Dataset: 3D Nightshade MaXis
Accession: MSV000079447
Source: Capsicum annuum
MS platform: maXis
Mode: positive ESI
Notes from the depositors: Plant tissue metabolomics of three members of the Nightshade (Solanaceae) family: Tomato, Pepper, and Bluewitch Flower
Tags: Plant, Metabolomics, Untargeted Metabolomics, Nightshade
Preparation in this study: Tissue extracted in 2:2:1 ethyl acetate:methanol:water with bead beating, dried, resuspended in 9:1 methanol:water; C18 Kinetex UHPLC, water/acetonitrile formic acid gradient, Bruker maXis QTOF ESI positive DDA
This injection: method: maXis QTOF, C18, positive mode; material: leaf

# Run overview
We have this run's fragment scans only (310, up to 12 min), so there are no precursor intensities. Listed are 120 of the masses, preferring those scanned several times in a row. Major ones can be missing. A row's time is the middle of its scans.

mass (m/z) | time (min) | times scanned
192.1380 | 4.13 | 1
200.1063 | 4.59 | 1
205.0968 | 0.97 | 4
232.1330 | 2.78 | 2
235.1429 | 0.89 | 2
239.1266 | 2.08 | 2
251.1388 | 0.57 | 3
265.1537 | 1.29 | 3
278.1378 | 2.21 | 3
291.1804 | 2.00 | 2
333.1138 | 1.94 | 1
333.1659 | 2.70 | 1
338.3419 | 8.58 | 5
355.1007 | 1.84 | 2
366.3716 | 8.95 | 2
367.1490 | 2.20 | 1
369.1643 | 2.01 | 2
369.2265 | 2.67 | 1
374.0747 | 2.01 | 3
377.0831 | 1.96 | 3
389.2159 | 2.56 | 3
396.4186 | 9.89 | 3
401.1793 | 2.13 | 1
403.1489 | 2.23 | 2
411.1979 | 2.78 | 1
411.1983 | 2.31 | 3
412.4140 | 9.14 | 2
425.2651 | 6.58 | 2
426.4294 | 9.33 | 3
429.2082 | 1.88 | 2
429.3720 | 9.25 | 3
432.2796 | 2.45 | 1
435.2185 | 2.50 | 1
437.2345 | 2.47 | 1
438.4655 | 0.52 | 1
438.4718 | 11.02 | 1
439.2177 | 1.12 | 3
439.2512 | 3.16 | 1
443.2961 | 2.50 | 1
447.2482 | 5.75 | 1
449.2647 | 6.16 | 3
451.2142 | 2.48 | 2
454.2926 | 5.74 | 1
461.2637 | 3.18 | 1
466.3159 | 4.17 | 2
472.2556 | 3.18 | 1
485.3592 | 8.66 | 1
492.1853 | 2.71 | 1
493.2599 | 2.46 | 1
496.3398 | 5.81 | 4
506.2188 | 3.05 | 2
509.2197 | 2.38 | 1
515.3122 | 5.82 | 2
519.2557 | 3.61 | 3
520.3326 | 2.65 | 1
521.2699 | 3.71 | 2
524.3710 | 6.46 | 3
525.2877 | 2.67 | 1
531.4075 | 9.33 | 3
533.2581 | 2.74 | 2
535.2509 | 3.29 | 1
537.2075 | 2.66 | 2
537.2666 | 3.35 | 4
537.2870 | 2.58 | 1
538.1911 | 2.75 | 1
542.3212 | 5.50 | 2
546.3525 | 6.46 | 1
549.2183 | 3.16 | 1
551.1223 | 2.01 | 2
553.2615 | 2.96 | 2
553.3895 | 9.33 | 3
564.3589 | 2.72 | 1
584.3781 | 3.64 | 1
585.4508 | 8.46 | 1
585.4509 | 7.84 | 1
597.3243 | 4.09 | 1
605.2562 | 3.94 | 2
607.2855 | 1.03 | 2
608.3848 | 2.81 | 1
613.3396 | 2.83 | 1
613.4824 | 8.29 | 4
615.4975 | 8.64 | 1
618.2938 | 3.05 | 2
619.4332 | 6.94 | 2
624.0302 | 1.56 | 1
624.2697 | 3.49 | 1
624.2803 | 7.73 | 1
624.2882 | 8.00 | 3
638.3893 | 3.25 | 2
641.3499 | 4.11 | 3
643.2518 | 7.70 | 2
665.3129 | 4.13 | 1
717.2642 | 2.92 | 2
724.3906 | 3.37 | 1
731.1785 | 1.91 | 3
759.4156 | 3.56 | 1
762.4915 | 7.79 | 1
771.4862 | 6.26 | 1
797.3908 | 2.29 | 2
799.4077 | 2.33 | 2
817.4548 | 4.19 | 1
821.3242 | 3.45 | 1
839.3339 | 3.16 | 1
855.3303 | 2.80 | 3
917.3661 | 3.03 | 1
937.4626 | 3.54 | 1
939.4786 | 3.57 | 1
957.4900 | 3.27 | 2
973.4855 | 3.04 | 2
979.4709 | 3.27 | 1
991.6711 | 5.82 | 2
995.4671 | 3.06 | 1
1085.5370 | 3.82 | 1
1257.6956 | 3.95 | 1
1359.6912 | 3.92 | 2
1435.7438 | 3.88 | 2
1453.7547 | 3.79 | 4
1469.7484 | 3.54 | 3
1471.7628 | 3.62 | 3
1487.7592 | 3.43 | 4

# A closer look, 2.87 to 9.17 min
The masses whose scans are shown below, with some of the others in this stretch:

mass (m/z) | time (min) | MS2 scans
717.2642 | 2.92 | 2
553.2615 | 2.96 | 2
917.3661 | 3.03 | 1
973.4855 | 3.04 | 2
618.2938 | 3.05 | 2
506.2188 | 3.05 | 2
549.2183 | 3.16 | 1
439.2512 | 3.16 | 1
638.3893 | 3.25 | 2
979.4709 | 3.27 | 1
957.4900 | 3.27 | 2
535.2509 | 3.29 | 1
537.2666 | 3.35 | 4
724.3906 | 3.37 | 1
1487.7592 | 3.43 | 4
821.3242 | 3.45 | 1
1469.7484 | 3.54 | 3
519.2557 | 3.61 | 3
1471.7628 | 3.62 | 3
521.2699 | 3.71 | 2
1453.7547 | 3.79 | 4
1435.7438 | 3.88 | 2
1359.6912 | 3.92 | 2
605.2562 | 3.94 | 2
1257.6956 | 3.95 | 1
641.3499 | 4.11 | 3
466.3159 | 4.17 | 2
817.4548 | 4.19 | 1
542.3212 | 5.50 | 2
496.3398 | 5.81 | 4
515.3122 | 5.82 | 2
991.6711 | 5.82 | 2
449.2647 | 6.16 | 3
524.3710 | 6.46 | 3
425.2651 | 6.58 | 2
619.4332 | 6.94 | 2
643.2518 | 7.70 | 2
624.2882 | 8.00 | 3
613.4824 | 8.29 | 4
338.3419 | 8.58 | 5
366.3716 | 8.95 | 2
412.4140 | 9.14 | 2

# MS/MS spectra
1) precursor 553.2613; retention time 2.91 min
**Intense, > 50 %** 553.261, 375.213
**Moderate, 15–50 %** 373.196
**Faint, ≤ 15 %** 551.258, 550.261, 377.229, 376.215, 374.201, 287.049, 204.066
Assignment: Best ion formula, uncertain: C26H42NaO11+. Confidence 0.72.
Peaks: 373.196 C20H30NaO5+; 375.213 C20H32NaO5+; 377.229 C20H34NaO5+

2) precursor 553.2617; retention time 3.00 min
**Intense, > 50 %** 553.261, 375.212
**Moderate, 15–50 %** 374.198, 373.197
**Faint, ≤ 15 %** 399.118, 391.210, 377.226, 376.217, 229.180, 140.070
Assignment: Best ion formula, uncertain: C26H42NaO11+. Confidence 0.72.
Peaks: 229.180 C13H25O3+; 373.197 C20H30NaO5+; 375.212 C20H32NaO5+; 391.210 C20H32NaO6+; 553.261 C26H42NaO11+ (precursor)

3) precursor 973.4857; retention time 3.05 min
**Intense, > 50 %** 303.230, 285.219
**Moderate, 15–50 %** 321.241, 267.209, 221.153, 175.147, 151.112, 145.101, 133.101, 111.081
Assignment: Fragments with one fitting formula: 151.112 C10H15O+, 145.101 C11H13+, 133.101 C10H13+, 111.081 C7H11O+.

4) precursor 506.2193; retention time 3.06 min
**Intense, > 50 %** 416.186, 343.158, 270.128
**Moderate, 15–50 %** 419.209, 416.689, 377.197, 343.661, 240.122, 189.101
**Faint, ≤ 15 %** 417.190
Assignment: Unassigned.

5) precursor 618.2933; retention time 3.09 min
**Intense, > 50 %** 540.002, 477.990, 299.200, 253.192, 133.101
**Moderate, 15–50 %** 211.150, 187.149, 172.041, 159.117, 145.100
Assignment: Best ion formula, uncertain: C29H48NO11S+. Confidence 0.71.
Peaks: 133.101 C10H13+; 159.117 C12H15+; 187.149 C14H19+; 211.150 C13H23S+; 299.200 C20H27O2+

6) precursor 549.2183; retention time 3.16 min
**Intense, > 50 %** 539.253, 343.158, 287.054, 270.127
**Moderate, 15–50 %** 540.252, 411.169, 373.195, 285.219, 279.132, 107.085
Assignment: Fragments with one fitting formula: 107.085 C8H11+.

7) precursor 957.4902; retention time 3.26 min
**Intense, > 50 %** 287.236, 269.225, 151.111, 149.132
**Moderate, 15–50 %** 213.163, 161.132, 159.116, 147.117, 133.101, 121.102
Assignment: Fragments with one fitting formula: 161.132 C12H17+, 159.116 C12H15+, 149.132 C11H17+, 147.117 C11H15+, 133.101 C10H13+, 121.102 C9H13+.

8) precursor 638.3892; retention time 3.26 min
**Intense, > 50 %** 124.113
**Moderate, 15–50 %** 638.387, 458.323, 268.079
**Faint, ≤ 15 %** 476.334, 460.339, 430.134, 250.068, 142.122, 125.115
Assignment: Mass differences fit C6H12O6 to 458.323. Fragments with one fitting formula: 124.113 C8H14N+. Candidate ion formulas, none certain: C34H56NO10+ 0.21.

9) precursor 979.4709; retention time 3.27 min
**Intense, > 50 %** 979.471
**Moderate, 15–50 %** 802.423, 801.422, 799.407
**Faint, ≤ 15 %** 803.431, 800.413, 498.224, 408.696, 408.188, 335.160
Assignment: Mass differences fit C6H12O6 to 799.407.

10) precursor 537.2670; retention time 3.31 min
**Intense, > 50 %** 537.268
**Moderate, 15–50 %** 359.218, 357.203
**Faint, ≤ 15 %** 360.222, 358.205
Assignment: Ion C26H42NaO10+, likely [M+Na]+ of C26H42O10; structure open. Confidence 0.86.
Peaks: 357.203 C20H30NaO4+; 359.218 C20H32NaO4+; 537.268 C26H42NaO10+ (precursor)

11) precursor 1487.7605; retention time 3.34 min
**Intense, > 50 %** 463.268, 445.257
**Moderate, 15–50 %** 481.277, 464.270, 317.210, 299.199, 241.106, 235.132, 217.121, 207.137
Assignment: Not annotated.

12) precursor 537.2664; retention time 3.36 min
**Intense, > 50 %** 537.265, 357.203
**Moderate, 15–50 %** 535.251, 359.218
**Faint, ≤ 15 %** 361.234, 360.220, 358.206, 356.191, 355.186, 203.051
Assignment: Ion C26H42NaO10+, likely [M+Na]+ of C26H42O10; structure open. Confidence 0.84.
Peaks: 203.051 C6H12NaO6+; 355.186 C20H28NaO4+; 357.203 C20H30NaO4+; 359.218 C20H32NaO4+; 361.234 C20H34NaO4+; 537.265 C26H42NaO10+ (precursor)

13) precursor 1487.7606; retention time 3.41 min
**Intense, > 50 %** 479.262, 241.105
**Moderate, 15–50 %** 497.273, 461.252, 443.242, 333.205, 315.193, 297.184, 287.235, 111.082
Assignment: No annotation.

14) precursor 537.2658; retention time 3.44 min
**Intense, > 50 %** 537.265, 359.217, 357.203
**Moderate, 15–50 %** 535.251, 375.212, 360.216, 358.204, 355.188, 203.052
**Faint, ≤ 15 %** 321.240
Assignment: Ion C26H42NaO10+, likely [M+Na]+ of C26H42O10; structure open. Confidence 0.79.
Peaks: 203.052 C6H12NaO6+; 355.188 C20H28NaO4+; 357.203 C20H30NaO4+; 359.217 C20H32NaO4+; 375.212 C20H32NaO5+; 537.265 C26H42NaO10+ (precursor)

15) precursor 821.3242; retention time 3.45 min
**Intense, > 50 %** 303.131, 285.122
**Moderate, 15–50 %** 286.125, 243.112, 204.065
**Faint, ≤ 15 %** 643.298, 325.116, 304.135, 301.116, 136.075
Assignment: Ion C41H49N4O14+, likely [M+H]+ of C41H48N4O14; structure open. Confidence 0.89.
Ranked candidates: 10% COC(=O)C1C(=O)c2c([nH]c(Cc3[nH]c(C=O)c(C)c3CCOC3OC(CO)C(O)C(O)C3O)c2C)C1c1[nH]c(C=C2NC(=O)C(C3CO3)=C2C)c(C)c1CCC(=O)O as [M+H]+ (in silico); 4% Ep-PxB-2, COC(=O)C1C(=O)c2c([nH]c(Cc3[nH]c(C=O)c(C)c3CCOC3OC(CO)C(O)C(O)C3O)c2C)C1c1[nH]c(C=C2NC(=O)C(C(O)CO)=C2C)c(C)c1CCC(=O)O as [M+H-H2O]+; 3% COC(=O)C1C(=O)c2c([nH]c(Cc3[nH]c(C=O)c(C)c3CCOC3OC(CO)C=C(O)C3O)c2C)C1c1[nH]c(C=C2NC(=O)C(C(O)CO)=C2C)c(C)c1CCC(=O)O as [M+H]+ (in silico); 83% not listed
Peaks: 136.075 C8H10NO+; 204.065 C11H10NO3+; 243.112 C14H15N2O2+; 285.122 C16H17N2O3+

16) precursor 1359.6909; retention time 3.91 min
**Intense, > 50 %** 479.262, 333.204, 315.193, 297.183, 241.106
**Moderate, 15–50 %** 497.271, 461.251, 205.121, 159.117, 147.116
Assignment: Fragments with one fitting formula: 159.117 C12H15+.

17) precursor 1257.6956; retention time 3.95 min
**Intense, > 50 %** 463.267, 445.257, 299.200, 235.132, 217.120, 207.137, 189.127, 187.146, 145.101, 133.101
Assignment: Fragments with one fitting formula: 145.101 C11H13+, 133.101 C10H13+.

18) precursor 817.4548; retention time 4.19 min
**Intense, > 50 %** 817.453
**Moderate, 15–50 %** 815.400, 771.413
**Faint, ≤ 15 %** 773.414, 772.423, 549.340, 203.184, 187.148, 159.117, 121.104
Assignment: Mass differences fit C2H6O to 771.413. Fragments with one fitting formula: 159.117 C12H15+.

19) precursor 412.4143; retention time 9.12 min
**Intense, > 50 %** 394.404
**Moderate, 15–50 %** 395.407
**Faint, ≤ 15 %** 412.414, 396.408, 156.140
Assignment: Ion C26H54NO2+, likely [M+H]+ of C26H53NO2; structure open. Confidence 0.90.
Peaks: 394.404 C26H52NO+ loss of H2O; 412.414 C26H54NO2+ (precursor)

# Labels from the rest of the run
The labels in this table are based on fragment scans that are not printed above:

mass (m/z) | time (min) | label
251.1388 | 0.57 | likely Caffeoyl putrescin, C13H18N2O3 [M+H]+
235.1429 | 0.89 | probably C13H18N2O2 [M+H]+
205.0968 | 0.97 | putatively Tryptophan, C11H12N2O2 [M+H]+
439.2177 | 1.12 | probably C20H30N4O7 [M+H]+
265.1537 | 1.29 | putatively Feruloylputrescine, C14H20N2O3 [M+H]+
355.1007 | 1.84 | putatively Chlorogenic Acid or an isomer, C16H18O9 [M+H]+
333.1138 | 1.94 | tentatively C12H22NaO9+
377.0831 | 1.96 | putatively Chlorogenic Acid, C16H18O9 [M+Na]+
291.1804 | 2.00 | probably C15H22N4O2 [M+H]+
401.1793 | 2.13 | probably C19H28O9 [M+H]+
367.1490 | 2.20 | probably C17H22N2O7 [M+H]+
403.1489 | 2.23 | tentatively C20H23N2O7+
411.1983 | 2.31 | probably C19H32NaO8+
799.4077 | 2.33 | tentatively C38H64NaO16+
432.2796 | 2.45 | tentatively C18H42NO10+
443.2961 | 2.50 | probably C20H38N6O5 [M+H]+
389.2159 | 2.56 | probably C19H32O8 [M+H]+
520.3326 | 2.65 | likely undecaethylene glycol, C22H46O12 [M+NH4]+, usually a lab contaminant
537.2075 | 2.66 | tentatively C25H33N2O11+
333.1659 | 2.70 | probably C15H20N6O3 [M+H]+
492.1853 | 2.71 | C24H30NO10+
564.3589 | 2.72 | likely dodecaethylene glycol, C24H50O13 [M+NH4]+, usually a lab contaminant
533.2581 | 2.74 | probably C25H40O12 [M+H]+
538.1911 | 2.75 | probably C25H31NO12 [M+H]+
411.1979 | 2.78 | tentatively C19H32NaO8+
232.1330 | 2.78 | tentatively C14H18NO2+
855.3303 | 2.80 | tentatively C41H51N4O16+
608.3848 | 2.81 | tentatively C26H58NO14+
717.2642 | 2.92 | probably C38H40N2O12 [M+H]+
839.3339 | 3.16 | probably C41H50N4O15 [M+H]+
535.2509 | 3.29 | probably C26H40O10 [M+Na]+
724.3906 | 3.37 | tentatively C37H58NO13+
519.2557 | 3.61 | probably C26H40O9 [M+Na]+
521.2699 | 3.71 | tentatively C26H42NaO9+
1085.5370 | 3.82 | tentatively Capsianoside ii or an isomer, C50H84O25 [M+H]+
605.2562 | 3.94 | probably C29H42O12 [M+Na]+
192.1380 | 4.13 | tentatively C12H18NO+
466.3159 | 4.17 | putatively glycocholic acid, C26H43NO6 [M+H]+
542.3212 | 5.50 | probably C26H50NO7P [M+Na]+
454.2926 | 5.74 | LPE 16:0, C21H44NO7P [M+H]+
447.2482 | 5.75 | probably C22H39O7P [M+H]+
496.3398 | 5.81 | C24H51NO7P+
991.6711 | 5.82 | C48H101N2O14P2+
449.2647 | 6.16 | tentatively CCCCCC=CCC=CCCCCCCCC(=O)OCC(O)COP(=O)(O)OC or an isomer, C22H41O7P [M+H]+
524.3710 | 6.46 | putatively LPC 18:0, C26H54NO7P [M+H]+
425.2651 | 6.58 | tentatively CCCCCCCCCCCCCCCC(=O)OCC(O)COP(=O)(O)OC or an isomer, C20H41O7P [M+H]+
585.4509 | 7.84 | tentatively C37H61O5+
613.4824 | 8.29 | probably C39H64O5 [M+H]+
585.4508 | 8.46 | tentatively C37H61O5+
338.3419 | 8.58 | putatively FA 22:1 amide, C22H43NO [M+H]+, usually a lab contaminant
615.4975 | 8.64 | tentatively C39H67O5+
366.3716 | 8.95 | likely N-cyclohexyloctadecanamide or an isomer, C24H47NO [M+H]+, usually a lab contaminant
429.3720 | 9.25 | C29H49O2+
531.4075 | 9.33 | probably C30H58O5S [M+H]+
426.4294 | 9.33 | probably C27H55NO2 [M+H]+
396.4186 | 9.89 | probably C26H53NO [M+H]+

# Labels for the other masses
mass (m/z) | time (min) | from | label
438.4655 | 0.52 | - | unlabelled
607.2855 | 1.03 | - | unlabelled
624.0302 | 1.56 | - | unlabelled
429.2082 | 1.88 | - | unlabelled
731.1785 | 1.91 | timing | probably [2M+Na]+ of the molecule that gives 355.1007 (putatively Chlorogenic Acid or an isomer)
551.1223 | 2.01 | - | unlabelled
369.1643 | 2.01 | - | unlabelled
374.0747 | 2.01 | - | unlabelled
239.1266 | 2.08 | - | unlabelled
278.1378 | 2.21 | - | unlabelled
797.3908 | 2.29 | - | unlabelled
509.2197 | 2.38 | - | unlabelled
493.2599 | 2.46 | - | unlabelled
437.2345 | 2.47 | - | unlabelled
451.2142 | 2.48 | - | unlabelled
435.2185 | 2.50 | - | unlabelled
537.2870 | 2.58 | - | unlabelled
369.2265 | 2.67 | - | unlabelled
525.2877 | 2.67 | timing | probably [M+Na]+ of the molecule that gives 520.3326 (likely undecaethylene glycol), usually a lab contaminant
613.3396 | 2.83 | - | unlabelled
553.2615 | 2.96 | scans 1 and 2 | tentatively C26H42NaO11+
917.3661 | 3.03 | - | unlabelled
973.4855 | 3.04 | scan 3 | unlabelled
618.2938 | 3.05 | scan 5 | tentatively C29H48NO11S+
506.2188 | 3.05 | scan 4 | unlabelled
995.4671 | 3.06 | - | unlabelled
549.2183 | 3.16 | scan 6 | unlabelled
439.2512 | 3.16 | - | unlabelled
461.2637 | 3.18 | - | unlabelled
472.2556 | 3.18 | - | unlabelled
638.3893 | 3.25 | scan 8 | unlabelled
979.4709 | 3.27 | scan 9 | unlabelled
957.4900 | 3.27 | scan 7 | unlabelled
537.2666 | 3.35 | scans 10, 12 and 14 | probably C26H42O10 [M+Na]+
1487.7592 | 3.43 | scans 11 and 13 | unlabelled
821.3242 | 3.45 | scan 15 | probably C41H48N4O14 [M+H]+
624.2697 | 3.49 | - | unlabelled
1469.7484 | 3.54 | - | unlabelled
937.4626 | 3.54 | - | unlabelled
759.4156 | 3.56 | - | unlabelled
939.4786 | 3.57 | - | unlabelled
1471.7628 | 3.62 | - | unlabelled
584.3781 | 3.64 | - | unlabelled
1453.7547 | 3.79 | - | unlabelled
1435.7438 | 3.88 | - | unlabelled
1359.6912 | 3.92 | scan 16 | unlabelled
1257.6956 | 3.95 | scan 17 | unlabelled
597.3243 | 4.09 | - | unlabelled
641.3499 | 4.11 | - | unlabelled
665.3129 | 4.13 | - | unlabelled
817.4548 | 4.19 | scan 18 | unlabelled
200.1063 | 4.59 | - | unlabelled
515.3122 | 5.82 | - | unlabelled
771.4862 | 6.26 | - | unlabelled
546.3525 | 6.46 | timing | probably [M+Na]+ of the molecule that gives 524.3710 (putatively LPC 18:0)
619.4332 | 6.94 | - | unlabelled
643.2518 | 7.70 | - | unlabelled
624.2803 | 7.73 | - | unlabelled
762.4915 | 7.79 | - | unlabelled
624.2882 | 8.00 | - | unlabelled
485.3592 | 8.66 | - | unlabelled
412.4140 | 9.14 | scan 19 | probably C26H53NO2 [M+H]+
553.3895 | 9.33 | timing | probably [M+Na]+ of the molecule that gives 531.4075 (C30H58O5S)
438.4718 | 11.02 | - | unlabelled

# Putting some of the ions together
- At 1.84 min, 2 masses probably come from one molecule, putatively Chlorogenic Acid or an isomer (C16H18O9): 355.1007 [M+H]+ and 731.1785 [2M+Na]+.
- At 2.65 min, 2 masses probably come from one molecule, likely undecaethylene glycol (C22H46O12), usually a lab contaminant: 520.3326 [M+NH4]+ and 525.2877 [M+Na]+.
- At 6.46 min, 2 masses probably come from one molecule, putatively LPC 18:0 (C26H54NO7P): 524.3710 [M+H]+ and 546.3525 [M+Na]+.
- At 9.33 min, 2 masses probably come from one molecule, C30H58O5S: 531.4075 [M+H]+ and 553.3895 [M+Na]+.